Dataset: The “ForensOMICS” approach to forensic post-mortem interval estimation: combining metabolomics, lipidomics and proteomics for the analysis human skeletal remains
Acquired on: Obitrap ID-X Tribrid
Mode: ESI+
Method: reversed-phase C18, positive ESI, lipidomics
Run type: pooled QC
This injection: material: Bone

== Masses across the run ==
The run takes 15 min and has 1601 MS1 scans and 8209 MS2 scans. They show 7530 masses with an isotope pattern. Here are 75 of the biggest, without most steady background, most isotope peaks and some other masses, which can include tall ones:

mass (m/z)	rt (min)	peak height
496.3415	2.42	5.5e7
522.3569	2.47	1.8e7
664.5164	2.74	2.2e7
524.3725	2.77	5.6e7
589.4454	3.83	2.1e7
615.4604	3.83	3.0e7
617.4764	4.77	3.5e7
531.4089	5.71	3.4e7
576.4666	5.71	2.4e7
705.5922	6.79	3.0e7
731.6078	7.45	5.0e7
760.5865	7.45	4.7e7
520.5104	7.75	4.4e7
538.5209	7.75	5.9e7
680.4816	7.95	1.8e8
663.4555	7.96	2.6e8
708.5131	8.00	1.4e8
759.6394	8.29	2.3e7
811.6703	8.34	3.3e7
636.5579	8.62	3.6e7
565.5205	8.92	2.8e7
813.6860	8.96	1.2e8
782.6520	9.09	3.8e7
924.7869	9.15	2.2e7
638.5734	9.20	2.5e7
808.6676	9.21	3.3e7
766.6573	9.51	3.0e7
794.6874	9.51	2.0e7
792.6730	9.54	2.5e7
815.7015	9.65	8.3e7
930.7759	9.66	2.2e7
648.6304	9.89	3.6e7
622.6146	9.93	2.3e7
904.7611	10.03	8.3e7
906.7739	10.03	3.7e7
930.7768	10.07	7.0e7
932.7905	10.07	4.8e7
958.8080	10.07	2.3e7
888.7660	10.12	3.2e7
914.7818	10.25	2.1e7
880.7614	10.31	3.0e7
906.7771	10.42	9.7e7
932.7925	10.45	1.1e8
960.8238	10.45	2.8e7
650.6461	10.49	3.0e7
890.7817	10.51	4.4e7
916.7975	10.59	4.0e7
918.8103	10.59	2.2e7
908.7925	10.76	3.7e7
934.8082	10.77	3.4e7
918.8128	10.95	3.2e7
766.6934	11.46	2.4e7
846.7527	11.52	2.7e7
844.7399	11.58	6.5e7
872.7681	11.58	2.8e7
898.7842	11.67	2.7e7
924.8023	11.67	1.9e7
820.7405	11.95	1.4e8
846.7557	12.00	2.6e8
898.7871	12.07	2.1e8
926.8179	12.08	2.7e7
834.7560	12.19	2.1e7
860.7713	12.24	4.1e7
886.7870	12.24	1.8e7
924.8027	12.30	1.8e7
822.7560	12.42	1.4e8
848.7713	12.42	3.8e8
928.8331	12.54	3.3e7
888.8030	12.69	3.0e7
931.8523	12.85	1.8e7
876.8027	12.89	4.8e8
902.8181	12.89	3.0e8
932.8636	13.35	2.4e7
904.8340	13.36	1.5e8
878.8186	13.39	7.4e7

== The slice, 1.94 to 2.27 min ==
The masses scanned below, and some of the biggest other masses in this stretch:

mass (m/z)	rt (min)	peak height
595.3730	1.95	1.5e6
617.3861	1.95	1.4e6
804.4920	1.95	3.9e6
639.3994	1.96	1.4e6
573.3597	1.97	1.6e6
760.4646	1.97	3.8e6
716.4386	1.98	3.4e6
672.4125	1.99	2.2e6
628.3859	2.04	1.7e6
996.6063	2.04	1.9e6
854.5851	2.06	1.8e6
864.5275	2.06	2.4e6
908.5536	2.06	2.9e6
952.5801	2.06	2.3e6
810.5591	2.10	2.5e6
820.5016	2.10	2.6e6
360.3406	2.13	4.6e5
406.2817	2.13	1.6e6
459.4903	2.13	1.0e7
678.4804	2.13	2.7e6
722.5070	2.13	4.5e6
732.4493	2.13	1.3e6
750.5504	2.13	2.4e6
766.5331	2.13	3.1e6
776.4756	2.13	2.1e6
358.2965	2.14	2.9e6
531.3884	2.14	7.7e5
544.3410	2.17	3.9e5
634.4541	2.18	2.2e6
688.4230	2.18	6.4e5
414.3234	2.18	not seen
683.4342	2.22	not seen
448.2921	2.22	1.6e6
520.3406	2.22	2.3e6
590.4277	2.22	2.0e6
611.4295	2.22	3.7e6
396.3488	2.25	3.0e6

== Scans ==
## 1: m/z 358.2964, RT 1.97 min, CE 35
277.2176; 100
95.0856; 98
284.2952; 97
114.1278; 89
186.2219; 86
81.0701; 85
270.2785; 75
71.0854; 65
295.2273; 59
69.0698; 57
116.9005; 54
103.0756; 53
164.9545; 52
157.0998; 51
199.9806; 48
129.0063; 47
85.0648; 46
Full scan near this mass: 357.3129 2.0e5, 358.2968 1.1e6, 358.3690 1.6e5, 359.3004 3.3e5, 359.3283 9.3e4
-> Precursor loses C2H2O3 to 284.2952. Ion formula probably C20H40NO4+. (p = 0.70)

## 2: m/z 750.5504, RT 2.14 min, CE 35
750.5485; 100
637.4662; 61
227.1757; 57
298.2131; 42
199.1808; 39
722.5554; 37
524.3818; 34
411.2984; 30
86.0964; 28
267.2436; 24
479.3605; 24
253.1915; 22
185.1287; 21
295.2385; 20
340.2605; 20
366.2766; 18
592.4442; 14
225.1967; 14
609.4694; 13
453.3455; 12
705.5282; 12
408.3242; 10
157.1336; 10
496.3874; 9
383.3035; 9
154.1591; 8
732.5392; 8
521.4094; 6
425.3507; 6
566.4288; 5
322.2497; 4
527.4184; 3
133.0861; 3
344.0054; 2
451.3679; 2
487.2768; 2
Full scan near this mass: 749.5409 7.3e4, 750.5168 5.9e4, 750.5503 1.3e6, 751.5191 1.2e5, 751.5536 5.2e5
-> Likely formula C39H71N7O7 ([M+H]+, ion C39H72N7O7+). (p = 0.99). Class: Carboxylic acids and derivatives.
Chance of each structure for C39H71N7O7 [M+H]+: 0.13 CC(C)CC1NC(=O)C(C)NC(=O)C(CC(C)C)NC(=O)C(CC(C)C)NC(=O)C(CC(C)C)NC(=O)C(CC(C)C)NC(=O)C(CC(C)C)NC1=O (in silico); 0.87 something else

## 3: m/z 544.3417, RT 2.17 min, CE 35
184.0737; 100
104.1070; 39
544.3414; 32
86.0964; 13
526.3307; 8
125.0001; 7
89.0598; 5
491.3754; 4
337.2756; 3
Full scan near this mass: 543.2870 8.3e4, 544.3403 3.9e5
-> Fragment formulas: 526.3307 C28H49NO6P+, 184.0737 C5H15NO4P+, 104.1070 C5H14NO+, 86.0964 C5H12N+. [M+H]+ of LPC 20:4, C28H50NO7P (rule-based lipid annotation).

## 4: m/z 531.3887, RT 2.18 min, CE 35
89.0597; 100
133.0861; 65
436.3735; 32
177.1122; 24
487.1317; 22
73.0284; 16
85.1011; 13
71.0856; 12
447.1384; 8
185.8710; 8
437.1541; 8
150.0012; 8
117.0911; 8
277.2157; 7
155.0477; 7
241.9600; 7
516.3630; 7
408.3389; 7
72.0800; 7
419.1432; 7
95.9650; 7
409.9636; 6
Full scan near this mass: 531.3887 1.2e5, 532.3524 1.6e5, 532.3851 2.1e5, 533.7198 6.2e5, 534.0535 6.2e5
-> Tentatively CCCCCCCCCCCCCOCCOCCOCCOCCOCCOCCOCCO or a related isomer (C27H56O8, [M+Na]+). (p = 0.54) Class: Organooxygen compounds. This ion alone may not settle the call.

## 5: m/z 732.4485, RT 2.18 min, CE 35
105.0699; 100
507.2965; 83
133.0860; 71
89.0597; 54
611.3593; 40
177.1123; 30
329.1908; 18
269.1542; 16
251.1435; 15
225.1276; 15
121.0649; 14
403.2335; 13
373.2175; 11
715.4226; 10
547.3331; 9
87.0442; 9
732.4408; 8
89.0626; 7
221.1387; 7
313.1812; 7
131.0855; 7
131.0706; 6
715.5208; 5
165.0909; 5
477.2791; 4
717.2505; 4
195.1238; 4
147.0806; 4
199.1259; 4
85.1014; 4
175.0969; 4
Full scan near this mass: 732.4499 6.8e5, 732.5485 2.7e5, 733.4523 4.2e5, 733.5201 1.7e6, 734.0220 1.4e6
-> By mass alone: 131.0855 C10H11+, 121.0649 C8H9O+, 105.0699 C8H9+, 89.0597 C4H9O2+, 87.0442 C4H7O2+. Often a marker: 89.0597 (polyethylene glycol unit); isomers are possible. No formula scored well. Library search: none.

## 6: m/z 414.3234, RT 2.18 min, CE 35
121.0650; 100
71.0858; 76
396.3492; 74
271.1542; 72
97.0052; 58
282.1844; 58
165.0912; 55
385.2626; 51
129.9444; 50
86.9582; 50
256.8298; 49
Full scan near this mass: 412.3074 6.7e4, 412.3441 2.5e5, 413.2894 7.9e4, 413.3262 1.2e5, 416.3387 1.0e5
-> Ion formula probably C23H44NO5+. A better scan would help confirm this.

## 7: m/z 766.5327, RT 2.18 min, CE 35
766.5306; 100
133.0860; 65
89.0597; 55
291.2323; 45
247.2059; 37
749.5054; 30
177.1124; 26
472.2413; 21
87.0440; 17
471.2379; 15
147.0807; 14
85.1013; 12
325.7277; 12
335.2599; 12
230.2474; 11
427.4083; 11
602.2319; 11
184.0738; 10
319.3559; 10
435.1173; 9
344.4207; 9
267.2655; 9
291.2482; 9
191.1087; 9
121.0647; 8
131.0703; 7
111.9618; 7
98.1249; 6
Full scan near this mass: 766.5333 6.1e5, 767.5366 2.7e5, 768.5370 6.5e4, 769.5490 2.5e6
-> Precursor loses NH3 to 749.5054. Assigned ions: 291.2323 C19H31O2+, 89.0597 C4H9O2+. Tentatively CCCCCCCCCc1ccc(OCCOCCOCCOCCOCCOCCOCCOCCOCCOCCOCCOCCO)cc1 or a related isomer (C39H72O13, [M+NH4]+). (p = 0.52).
Chance of each structure for C39H72O13 [M+NH4]+: 0.32 CCCCCCCCCc1ccc(OCCOCCOCCOCCOCCOCCOCCOCCOCCOCCOCCOCCO)cc1; 0.04 CCCCCCC(C)(C)c1ccc(OCCOCCOCCOCCOCCOCCOCCOCCOCCOCCOCCOCCO)cc1; 0.64 something else

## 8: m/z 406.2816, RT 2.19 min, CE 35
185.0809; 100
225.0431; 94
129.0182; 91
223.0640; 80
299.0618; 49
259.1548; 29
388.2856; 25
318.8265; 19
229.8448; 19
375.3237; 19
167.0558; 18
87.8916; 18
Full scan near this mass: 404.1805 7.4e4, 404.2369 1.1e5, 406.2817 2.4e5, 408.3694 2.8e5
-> Reads as siloxane background ion. (p = 0.95)

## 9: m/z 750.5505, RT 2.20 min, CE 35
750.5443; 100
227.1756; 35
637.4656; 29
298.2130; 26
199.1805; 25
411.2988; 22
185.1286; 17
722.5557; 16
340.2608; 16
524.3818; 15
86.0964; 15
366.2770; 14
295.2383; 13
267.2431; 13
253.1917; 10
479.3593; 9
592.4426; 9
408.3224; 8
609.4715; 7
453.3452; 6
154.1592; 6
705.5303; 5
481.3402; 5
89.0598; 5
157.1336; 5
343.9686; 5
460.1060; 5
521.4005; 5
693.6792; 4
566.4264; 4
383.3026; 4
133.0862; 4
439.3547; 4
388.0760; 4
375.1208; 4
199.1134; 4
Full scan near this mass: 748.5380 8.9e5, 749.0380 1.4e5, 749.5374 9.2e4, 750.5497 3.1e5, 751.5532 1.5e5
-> Precursor loses CO to 722.5557, CH3NO to 705.5303. By mass alone: 157.1336 C8H17N2O+, 154.1592 C10H20N+, 89.0598 C4H9O2+, 86.0964 C5H12N+. Often a marker: 89.0598 (polyethylene glycol unit), 86.0964 (leucine or isoleucine immonium); isomers are possible. No formula scored well. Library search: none.

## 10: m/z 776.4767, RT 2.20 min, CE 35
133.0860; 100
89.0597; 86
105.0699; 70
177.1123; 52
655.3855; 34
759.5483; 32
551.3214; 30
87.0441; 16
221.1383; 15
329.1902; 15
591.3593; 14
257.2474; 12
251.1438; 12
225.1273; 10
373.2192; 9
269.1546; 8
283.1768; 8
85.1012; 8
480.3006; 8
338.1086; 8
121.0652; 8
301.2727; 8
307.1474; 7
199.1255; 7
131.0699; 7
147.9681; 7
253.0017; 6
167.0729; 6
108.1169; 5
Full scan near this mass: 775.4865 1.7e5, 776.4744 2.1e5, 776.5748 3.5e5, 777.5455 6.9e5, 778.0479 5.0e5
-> By mass alone: 121.0652 C8H9O+, 105.0699 C8H9+, 89.0597 C4H9O2+, 87.0441 C4H7O2+, 85.1012 C6H13+. Often a marker: 89.0597 (polyethylene glycol unit); isomers are possible. No formula scored well. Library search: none. The spectrum may be mixed.

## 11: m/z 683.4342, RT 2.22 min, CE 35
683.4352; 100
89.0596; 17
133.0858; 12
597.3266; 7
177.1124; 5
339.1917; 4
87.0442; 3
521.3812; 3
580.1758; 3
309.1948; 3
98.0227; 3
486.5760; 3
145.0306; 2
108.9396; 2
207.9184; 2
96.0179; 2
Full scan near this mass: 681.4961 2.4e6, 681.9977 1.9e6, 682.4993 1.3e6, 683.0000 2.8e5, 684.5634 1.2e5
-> Precursor loses C6H10O5 to 521.3812. Tentatively CCCCCCCCCc1ccc(OCCOCCOCCOCCOCCOCCOCCOCCOCCOCCO)cc1 or a related isomer (C35H64O11, [M+Na]+). This ion alone may not settle the call. (p = 0.51)

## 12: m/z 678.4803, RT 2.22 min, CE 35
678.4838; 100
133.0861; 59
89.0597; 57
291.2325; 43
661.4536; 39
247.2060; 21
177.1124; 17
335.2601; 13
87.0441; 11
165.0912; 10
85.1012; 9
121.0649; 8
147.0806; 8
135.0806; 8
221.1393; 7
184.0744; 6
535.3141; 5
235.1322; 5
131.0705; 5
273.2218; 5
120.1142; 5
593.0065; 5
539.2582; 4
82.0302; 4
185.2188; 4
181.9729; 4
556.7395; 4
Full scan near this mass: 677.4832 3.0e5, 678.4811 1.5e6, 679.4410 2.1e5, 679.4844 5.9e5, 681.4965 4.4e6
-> Precursor loses NH3 to 661.4536. By mass alone: 135.0806 C9H11O+, 121.0649 C8H9O+, 89.0597 C4H9O2+, 87.0441 C4H7O2+, 85.1012 C6H13+. Often a marker: 89.0597 (polyethylene glycol unit); isomers are possible. Candidate ion formulas, none certain: C35H68NO11+, score 0.78. Top candidate: [M+NH4]+ of C35H64O11. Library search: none. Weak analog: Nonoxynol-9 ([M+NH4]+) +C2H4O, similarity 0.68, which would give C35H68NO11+.

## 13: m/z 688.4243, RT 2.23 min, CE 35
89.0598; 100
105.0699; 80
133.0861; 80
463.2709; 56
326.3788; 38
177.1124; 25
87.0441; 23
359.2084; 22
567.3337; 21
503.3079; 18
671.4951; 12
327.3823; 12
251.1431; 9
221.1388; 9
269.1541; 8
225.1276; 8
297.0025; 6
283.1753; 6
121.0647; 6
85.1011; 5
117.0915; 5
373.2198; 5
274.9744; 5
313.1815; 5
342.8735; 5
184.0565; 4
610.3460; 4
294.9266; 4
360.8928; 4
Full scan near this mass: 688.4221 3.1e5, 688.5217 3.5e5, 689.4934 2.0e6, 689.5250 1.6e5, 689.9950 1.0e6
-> By mass alone: 121.0647 C8H9O+, 105.0699 C8H9+, 89.0598 C4H9O2+, 87.0441 C4H7O2+, 85.1011 C6H13+. Often a marker: 89.0598 (polyethylene glycol unit); isomers are possible. No formula scored well. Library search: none. The spectrum may be mixed.

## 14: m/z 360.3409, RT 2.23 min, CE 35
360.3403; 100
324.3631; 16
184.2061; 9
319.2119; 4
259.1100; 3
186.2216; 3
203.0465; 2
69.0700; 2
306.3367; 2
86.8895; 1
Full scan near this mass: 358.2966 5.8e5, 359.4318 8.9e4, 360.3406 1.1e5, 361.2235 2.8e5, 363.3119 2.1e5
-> Precursor loses HCl to 324.3631. By mass alone: 69.0700 C5H9+. No formula scored well. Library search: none.

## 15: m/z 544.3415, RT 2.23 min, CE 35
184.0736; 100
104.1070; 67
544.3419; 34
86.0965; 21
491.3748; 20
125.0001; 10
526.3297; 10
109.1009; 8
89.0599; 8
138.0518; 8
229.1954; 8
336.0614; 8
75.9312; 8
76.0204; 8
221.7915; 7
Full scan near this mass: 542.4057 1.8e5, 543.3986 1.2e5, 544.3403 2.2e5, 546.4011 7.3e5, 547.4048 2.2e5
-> [M+H]+ of LPC 20:4, C28H50NO7P (rule-based lipid annotation). Double-bond position and branching are not determined.

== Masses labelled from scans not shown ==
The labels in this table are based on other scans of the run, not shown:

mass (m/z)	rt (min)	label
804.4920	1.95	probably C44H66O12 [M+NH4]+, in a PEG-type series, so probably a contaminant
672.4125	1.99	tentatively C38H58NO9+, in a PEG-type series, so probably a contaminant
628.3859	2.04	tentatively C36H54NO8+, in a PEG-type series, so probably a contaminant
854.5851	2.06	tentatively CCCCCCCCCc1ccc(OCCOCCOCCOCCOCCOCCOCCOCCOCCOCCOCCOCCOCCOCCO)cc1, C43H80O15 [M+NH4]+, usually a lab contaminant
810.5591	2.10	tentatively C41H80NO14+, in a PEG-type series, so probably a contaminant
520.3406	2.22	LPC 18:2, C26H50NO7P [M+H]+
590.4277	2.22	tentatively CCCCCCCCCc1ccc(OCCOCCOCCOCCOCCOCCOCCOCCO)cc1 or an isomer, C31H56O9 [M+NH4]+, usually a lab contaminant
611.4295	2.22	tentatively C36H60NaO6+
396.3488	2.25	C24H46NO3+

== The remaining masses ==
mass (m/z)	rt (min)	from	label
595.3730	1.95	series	likely an ethoxylated polymer, one of a series with steps of C2H4O
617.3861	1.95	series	likely an ethoxylated polymer, one of a series with steps of C2H4O
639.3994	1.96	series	likely an ethoxylated polymer, one of a series with steps of C2H4O
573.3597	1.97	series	likely an ethoxylated polymer, one of a series with steps of C2H4O
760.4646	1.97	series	likely an ethoxylated polymer, one of a series with steps of C2H4O
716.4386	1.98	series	likely an ethoxylated polymer, one of a series with steps of C2H4O
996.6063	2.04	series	likely an ethoxylated polymer, one of a series with steps of C2H4O
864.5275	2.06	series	likely an ethoxylated polymer, one of a series with steps of C2H4O
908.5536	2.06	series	likely an ethoxylated polymer, one of a series with steps of C2H4O
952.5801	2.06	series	likely an ethoxylated polymer, one of a series with steps of C2H4O
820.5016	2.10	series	likely an ethoxylated polymer, one of a series with steps of C2H4O
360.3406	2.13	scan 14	unknown
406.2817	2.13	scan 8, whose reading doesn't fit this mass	unknown
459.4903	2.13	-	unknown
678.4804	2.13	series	likely an ethoxylated polymer, one of a series with steps of C2H4O
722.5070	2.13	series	likely an ethoxylated polymer, one of a series with steps of C2H4O
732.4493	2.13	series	likely an ethoxylated polymer, one of a series with steps of C2H4O
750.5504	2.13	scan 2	probably C39H71N7O7 [M+H]+
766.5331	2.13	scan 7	tentatively CCCCCCCCCc1ccc(OCCOCCOCCOCCOCCOCCOCCOCCOCCOCCOCCOCCO)cc1 or an isomer, C39H72O13 [M+NH4]+, usually a lab contaminant
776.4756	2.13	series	likely an ethoxylated polymer, one of a series with steps of C2H4O
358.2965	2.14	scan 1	tentatively C20H40NO4+
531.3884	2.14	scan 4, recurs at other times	tentatively CCCCCCCCCCCCCOCCOCCOCCOCCOCCOCCOCCO or an isomer, C27H56O8 [M+Na]+, usually a lab contaminant (perhaps background, or a peak's tail)
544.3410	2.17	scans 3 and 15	LPC 20:4, C28H50NO7P [M+H]+
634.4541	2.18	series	likely an ethoxylated polymer, one of a series with steps of C2H4O
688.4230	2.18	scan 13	unknown
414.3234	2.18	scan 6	tentatively C23H44NO5+ (not in the survey scan, so doubtful)
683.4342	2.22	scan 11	tentatively CCCCCCCCCc1ccc(OCCOCCOCCOCCOCCOCCOCCOCCOCCOCCO)cc1 or an isomer, C35H64O11 [M+Na]+, usually a lab contaminant (not in the survey scan, so doubtful)
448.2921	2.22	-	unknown